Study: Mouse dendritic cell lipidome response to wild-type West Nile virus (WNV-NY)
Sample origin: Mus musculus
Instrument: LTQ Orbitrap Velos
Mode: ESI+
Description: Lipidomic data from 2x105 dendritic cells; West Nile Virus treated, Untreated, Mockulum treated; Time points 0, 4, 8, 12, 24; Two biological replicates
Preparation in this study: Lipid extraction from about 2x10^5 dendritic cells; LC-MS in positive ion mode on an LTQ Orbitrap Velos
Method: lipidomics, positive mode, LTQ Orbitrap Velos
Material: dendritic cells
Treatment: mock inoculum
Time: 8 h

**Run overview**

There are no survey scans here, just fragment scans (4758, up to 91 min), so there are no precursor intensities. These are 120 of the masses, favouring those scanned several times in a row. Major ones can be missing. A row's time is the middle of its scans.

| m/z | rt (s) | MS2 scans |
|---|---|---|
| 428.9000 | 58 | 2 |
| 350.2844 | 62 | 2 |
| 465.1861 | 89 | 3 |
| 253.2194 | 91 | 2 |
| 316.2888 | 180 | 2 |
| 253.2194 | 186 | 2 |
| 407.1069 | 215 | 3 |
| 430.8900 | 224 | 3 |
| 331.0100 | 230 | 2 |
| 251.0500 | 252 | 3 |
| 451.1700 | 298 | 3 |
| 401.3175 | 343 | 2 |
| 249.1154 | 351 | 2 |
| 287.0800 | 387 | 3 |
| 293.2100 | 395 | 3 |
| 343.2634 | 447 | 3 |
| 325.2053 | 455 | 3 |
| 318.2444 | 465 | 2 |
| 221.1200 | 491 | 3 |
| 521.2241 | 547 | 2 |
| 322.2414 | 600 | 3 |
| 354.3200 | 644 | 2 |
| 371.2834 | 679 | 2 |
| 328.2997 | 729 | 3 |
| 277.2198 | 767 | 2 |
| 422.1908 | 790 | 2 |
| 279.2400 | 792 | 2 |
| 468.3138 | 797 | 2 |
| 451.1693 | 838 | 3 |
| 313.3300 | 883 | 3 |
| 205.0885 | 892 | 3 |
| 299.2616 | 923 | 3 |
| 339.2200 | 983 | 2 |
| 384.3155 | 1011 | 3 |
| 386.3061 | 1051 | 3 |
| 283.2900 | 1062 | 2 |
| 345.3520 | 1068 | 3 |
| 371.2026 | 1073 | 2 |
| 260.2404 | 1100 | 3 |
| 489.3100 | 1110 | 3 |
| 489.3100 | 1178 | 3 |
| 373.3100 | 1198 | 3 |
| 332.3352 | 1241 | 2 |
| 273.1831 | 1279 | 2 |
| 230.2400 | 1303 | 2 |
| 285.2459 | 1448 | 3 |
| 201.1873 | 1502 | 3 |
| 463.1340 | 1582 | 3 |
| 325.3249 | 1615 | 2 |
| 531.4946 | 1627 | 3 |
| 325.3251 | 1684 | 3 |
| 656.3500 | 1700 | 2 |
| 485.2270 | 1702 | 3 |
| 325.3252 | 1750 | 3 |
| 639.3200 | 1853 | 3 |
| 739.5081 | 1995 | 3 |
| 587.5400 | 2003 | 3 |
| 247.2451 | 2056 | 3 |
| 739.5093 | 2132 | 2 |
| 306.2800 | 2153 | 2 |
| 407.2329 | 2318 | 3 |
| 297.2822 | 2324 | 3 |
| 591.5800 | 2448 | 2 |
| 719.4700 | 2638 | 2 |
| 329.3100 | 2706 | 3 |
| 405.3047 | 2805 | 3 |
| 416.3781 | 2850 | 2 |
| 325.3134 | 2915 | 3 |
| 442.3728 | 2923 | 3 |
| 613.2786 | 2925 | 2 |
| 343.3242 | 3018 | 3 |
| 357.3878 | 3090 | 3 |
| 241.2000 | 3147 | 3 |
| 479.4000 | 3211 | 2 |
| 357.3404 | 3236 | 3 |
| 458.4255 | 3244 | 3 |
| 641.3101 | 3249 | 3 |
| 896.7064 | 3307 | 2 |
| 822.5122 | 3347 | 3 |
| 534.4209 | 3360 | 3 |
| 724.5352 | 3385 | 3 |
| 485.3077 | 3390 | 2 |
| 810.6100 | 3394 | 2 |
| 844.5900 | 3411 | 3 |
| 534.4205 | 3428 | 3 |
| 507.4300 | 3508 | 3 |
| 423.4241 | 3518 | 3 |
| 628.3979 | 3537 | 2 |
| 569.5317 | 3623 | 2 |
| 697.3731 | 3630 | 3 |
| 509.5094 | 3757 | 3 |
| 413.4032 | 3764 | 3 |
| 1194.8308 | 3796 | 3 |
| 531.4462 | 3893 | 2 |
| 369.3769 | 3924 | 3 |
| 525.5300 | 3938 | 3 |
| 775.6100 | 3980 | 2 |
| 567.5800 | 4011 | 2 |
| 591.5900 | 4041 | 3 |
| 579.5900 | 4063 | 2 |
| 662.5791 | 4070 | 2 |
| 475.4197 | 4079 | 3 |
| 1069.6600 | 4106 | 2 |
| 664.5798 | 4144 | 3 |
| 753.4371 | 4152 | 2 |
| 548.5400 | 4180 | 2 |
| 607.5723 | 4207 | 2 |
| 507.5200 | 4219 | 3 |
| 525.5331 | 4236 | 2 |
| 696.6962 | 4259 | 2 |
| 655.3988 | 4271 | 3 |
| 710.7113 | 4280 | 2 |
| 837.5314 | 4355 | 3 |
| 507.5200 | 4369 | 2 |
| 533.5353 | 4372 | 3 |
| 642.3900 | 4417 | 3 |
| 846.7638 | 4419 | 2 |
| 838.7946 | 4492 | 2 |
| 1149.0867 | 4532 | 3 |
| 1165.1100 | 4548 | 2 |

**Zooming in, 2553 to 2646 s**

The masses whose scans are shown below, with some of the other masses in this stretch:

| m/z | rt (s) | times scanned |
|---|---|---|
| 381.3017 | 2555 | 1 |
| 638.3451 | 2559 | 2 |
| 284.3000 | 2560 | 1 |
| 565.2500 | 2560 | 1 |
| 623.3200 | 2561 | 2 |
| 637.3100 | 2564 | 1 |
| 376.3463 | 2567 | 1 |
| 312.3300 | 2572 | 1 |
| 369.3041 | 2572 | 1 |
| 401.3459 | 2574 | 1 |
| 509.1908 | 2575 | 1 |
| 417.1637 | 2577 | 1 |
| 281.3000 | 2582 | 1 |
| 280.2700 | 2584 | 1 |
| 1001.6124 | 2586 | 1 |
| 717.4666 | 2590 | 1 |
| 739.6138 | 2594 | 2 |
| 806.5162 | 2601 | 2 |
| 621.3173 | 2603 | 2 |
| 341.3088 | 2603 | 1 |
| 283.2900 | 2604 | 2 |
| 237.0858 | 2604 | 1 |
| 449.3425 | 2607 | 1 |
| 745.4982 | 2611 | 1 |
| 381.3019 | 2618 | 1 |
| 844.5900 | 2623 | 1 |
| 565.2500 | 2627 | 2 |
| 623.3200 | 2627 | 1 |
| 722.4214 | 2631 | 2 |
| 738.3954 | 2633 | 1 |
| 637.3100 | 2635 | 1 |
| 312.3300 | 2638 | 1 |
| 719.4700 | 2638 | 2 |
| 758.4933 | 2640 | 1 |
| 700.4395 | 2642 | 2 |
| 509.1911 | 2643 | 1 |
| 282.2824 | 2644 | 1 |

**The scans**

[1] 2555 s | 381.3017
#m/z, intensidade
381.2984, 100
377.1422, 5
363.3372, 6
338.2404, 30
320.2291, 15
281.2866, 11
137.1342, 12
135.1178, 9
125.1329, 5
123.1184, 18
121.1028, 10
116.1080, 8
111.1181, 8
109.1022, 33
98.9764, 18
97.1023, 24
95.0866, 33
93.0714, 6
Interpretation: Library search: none. No formula scored well. Fragments with one fitting formula: 137.1342 C10H17+, 125.1329 C9H17+, 123.1184 C9H15+, 121.1028 C9H13+, 111.1181 C8H15+, 97.1023 C7H13+, 95.0866 C7H11+, 93.0714 C7H9+.

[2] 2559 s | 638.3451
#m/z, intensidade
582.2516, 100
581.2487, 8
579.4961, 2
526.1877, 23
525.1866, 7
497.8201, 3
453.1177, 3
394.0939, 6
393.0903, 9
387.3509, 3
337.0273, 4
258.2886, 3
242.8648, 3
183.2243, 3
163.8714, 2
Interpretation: Tentative composition C33H54NO7P2+. This ion alone may not settle the call. Much of the strong signal is not assigned to this ion.

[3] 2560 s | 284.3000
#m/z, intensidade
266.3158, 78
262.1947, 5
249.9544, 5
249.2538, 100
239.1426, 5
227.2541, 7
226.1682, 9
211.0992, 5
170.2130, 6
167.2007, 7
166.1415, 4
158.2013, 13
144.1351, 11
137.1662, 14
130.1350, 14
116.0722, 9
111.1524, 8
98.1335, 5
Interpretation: Tentative composition C18H38NO+. This scan alone may not settle the call. Much of the strong signal is not assigned to this ion.

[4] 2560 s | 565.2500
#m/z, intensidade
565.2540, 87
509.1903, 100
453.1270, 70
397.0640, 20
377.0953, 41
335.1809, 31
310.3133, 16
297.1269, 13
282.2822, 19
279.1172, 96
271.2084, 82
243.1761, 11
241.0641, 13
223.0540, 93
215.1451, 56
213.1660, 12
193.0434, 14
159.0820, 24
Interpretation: Tentative composition C29H43O7P2+. Estimated probability 0.58.
Assigned peaks: 159.0820 C11H11O+; 213.1660 C16H21+; 215.1451 C15H19O+; 241.0641 C11H14O4P+; 243.1761 C17H23O+; 271.2084 C19H27O+; 297.1269 C15H22O4P+; 377.0953 C15H23O7P2+ loss of C14H20; 397.0640 C17H19O7P2+ loss of C12H24; 453.1270 C21H27O7P2+ loss of C8H16; 509.1903 C25H35O7P2+ loss of C4H8; 565.2540 C29H43O7P2+ (precursor)

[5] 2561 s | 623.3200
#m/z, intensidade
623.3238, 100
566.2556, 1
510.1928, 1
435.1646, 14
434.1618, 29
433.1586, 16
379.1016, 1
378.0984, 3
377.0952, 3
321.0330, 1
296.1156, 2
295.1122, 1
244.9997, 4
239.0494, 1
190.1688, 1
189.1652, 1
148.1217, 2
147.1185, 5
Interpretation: Tentative composition C33H51O7P2+. The selected precursor is its M+2 isotope peak.

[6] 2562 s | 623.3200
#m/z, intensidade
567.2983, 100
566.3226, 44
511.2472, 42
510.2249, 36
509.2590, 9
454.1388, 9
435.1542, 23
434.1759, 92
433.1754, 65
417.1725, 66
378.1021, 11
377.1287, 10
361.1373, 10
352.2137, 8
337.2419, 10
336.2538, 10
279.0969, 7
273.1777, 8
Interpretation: Tentative composition C33H51O7P2+. The selected precursor is its M+2 isotope peak.

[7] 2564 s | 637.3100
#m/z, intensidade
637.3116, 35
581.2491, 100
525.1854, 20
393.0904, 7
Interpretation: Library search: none. Tentative formulas, best first: C29H49O15+, score 0.34. Losses from the precursor: C4H8 to 581.2491.

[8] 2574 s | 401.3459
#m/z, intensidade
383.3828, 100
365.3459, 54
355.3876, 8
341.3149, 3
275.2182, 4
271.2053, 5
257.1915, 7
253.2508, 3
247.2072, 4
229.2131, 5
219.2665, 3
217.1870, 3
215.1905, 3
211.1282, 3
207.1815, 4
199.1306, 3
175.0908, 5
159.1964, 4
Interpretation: Composition C27H45O2+; not identified further. This scan alone may not settle the call. Much of the strong signal is not assigned to this ion.

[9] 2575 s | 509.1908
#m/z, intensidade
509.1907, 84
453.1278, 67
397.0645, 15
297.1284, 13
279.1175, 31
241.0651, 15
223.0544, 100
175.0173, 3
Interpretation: Likely metal adduct ion. Estimated probability 0.66.

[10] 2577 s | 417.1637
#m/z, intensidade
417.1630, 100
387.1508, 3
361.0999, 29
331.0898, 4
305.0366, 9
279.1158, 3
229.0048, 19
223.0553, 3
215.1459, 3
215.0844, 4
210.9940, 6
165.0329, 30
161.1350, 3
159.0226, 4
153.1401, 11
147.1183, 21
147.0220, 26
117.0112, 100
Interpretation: [M+H]+ of C19H30O6P2; a weak lead is CC(C)(C)c1ccc(OP2OCC3(COP(O)OC3)CO2)c(C(C)(C)C)c1 or something close to it. Estimated probability 0.52.
Possible structures for C19H30O6P2 [M+H]+ (probability): CC(C)(C)c1ccc(OP2OCC3(COP(O)OC3)CO2)c(C(C)(C)C)c1, p=34%; CC(C)(C)c1cccc(C(C)(C)C)c1OP1OCC2(COP(O)OC2)CO1 (in silico), p=3%; none of these, p=63%
Assigned peaks: 147.0220 C5H8O3P+; 147.1183 C11H15+; 210.9940 C5H9O5P2+; 229.0048 C5H11O6P2+ loss of C14H20; 305.0366 C11H15O6P2+ loss of C8H16; 331.0898 C14H21O5P2+ loss of C5H10O; 361.0999 C15H23O6P2+ loss of C4H8; 417.1630 C19H31O6P2+ (precursor)

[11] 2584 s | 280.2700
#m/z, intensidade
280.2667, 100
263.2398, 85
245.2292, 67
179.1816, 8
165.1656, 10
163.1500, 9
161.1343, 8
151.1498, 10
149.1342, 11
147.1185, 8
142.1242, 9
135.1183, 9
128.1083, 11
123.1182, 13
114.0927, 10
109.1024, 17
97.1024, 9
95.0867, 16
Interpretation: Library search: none. No formula scored well.

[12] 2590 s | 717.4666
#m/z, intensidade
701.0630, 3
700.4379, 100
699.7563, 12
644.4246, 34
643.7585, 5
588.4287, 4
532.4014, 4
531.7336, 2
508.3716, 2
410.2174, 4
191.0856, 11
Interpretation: Tentative composition C42H61N4O6+. This ion alone may not settle the call. Estimated probability 0.65.
Assigned peaks: 700.4379 C42H58N3O6+ loss of NH3

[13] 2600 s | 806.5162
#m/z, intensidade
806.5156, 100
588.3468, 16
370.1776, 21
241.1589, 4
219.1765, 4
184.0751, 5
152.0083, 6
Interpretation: [M+Na]+ of C48H69N3O6; a weak lead is CC(C)Cc1cc(Cn2c(=O)n(Cc3cc(CC(C)C)c(O)c(C(C)(C)C)c3)c(=O)n(Cc3cc(CC(C)C)c(O)c(C(C)(C)C)c3)c2=O)cc(C(C)(C)C)c1O or something close to it. Estimated probability 0.51. Class: Benzene and substituted derivatives.
Assigned peaks: 152.0083 C3H3N3NaO3+; 806.5156 C48H69N3NaO6+ (precursor)

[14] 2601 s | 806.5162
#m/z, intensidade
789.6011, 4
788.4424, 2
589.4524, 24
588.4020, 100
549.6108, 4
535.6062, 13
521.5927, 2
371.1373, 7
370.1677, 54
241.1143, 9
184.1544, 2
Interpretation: C48H69N3NaO6+; most likely C48H69N3O6 as [M+Na]+. No structure assigned. This scan alone may not settle the call. Estimated probability 0.75.

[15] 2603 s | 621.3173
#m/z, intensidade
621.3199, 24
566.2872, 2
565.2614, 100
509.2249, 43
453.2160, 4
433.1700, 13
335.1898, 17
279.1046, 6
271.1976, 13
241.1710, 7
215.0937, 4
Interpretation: Composition C33H51O7P2+; not identified further. This scan alone may not settle the call.

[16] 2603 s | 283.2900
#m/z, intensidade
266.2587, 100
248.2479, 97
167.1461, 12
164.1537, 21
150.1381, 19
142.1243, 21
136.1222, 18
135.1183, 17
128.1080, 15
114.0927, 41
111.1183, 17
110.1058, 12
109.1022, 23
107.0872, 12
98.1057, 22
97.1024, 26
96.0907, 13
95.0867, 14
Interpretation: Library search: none. No formula scored well.

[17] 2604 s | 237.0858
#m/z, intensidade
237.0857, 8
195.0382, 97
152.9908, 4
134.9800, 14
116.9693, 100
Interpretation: Probably not a sample metabolite as such: calcium adduct ion, CaC8H21O3S+. Estimated probability 0.93.

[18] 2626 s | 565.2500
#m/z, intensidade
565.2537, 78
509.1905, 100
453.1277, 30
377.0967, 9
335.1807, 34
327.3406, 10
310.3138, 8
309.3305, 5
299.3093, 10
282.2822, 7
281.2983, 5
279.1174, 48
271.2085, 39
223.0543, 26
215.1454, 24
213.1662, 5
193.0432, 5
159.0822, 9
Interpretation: Tentative composition C29H43O7P2+. Estimated probability 0.58.
Assigned peaks: 159.0822 C11H11O+; 213.1662 C16H21+; 215.1454 C15H19O+; 271.2085 C19H27O+; 377.0967 C15H23O7P2+ loss of C14H20; 453.1277 C21H27O7P2+ loss of C8H16; 509.1905 C25H35O7P2+ loss of C4H8; 565.2537 C29H43O7P2+ (precursor)

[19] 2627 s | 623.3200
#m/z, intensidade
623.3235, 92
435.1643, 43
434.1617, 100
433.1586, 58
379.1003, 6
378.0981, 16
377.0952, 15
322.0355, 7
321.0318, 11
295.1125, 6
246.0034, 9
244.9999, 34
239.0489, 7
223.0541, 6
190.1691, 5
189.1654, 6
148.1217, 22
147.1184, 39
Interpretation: Tentative composition C33H51O7P2+. The selected precursor is its M+2 isotope peak.

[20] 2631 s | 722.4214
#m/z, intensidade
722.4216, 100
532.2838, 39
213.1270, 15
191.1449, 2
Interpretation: C42H57N3NaO6+; most likely C42H57N3O6 as [M+Na]+. No structure assigned. Estimated probability 0.89.
Assigned peaks: 191.1449 C13H19O+; 722.4216 C42H57N3NaO6+ (precursor)

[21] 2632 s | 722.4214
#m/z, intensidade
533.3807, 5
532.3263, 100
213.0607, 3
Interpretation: [M+Na]+ of C42H57N3O6; best candidate, uncertain: Antioxidant TH-1790, Cc1cc(C(C)(C)C)c(O)c(C)c1Cn1c(=O)n(Cc2c(C)cc(C(C)(C)C)c(O)c2C)c(=O)n(Cc2c(C)cc(C(C)(C)C)c(O)c2C)c1=O. This scan alone may not settle the call. Estimated probability 0.53.
Possible structures for C42H57N3O6 [M+Na]+ (probability): Antioxidant TH-1790, Cc1cc(C(C)(C)C)c(O)c(C)c1Cn1c(=O)n(Cc2c(C)cc(C(C)(C)C)c(O)c2C)c(=O)n(Cc2c(C)cc(C(C)(C)C)c(O)c2C)c1=O, p=53%; CCc1cc(Cn2c(=O)n(Cc3cc(CC)c(O)c(C(C)(C)C)c3)c(=O)n(Cc3cc(CC)c(O)c(C(C)(C)C)c3)c2=O)cc(C(C)(C)C)c1O, p=3%; CC(C)c1cc(Cn2c(=O)n(Cc3cc(C(C)C)c(O)c(C(C)C)c3)c(=O)n(Cc3cc(C(C)C)c(O)c(C(C)C)c3)c2=O)cc(C(C)C)c1O, p=3%; none of these, p=41%

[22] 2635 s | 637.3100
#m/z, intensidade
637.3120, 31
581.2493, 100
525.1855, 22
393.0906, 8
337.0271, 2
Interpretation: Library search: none. Tentative formulas, best first: C29H49O15+, score 0.39. Losses from the precursor: C4H8 to 581.2493.

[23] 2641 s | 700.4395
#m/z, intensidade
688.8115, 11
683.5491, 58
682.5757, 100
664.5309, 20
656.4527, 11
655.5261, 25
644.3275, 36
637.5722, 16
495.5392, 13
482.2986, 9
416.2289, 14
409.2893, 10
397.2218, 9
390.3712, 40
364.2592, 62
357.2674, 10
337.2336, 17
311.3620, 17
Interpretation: Tentative composition C42H58N3O6+. This ion alone may not settle the call. Much of the strong signal is not assigned to this ion.

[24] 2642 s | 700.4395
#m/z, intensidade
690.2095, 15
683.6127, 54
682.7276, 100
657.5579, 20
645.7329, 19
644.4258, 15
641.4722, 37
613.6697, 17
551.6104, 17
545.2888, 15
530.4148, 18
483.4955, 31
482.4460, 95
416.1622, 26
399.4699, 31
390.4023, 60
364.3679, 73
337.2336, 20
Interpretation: Tentative composition C42H58N3O6+. This ion alone may not settle the call.

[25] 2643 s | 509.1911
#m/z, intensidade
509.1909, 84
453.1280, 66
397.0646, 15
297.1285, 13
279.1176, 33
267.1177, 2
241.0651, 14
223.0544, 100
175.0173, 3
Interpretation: Likely metal adduct ion. Estimated probability 0.66.

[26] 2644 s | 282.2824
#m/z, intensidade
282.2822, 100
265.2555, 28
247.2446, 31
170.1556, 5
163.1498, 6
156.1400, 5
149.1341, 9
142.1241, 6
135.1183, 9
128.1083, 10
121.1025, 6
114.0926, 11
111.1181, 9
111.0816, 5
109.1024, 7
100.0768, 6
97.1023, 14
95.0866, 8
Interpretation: A weak lead: FA 18:1 amide, C18H35NO, [M+H]+. Estimated probability 0.53.
Assigned peaks: 95.0866 C7H11+ loss of C11H25NO; 97.1023 C7H13+ loss of C11H23NO; 100.0768 C5H10NO+ loss of C13H26; 109.1024 C8H13+ loss of C10H23NO; 111.0816 C7H11O+ loss of C11H25N; 111.1181 C8H15+ loss of C10H21NO; 114.0926 C6H12NO+ loss of C12H24; 121.1025 C9H13+; 128.1083 C7H14NO+ loss of C11H22; 135.1183 C10H15+; 142.1241 C8H16NO+ loss of C10H20; 149.1341 C11H17+; 156.1400 C9H18NO+ loss of C9H18; 170.1556 C10H20NO+ loss of C8H16; 247.2446 C18H31+ loss of H2O + NH3; 265.2555 C18H33O+ loss of NH3; 282.2822 C18H36NO+ (precursor)

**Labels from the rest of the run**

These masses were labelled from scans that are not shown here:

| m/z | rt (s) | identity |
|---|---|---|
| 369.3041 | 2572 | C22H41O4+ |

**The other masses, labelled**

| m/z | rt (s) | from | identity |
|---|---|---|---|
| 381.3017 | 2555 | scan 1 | unassigned |
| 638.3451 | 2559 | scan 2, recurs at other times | tentatively C33H54NO7P2+ (the spectrum may be mixed) (perhaps background, or a peak's tail) |
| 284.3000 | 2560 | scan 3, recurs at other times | tentatively C18H38NO+ (the spectrum may be mixed) (perhaps background, or a peak's tail) |
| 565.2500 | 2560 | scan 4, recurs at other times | tentatively C29H43O7P2+ (perhaps background, or a peak's tail) |
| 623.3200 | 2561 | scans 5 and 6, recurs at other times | perhaps an isotope peak of C33H51O7P2+ (perhaps background, or a peak's tail) |
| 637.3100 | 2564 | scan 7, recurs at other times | unassigned (perhaps background, or a peak's tail) |
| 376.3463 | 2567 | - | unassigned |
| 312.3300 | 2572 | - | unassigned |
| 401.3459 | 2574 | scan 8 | probably C27H45O2+ (the spectrum may be mixed) |
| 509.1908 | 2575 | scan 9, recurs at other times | probably a metal adduct ion (perhaps background, or a peak's tail) |
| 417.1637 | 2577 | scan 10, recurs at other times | tentatively CC(C)(C)c1ccc(OP2OCC3(COP(O)OC3)CO2)c(C(C)(C)C)c1 or an isomer, C19H30O6P2 [M+H]+, usually a lab contaminant (perhaps background, or a peak's tail) |
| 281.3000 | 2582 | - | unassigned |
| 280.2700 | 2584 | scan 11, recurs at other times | unassigned (perhaps background, or a peak's tail) |
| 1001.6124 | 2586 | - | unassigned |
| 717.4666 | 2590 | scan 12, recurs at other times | tentatively C42H61N4O6+ (perhaps background, or a peak's tail) |
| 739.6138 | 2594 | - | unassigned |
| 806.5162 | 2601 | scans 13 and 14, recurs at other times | tentatively CC(C)Cc1cc(Cn2c(=O)n(Cc3cc(CC(C)C)c(O)c(C(C)(C)C)c3)c(=O)n(Cc3cc(CC(C)C)c(O)c(C(C)(C)C)c3)c2=O)cc(C(C)(C)C)c1O or an isomer, C48H69N3O6 [M+Na]+, usually a lab contaminant (perhaps background, or a peak's tail) |
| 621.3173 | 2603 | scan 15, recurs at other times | probably C33H51O7P2+ (perhaps background, or a peak's tail) |
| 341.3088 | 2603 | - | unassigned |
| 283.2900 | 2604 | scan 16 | unassigned |
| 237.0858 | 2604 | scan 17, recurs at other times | probably a calcium adduct ion (perhaps background, or a peak's tail) |
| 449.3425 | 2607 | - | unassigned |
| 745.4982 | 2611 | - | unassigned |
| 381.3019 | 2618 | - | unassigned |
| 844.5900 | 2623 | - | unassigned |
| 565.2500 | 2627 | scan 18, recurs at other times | tentatively C29H43O7P2+ (perhaps background, or a peak's tail) |
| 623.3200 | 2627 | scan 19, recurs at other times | perhaps an isotope peak of C33H51O7P2+ (perhaps background, or a peak's tail) |
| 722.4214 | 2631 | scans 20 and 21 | tentatively Antioxidant TH-1790, C42H57N3O6 [M+Na]+, usually a lab contaminant |
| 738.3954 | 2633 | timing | probably [M+K]+ of the molecule that gives 722.4214 (tentatively Antioxidant TH-1790), usually a lab contaminant |
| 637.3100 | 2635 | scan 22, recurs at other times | unassigned (perhaps background, or a peak's tail) |
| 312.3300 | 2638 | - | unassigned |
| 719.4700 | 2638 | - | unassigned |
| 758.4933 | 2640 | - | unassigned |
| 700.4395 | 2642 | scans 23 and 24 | tentatively C42H58N3O6+ (the spectrum may be mixed) |
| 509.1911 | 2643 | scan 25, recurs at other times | probably a metal adduct ion (perhaps background, or a peak's tail) |
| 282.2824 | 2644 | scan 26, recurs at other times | tentatively FA 18:1 amide, C18H35NO [M+H]+, usually a lab contaminant (perhaps background, or a peak's tail) |

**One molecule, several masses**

- At 2631 s, 2 masses probably come from one molecule, tentatively Antioxidant TH-1790 (C42H57N3O6), usually a lab contaminant: 722.4214 [M+Na]+ and 738.3954 [M+K]+.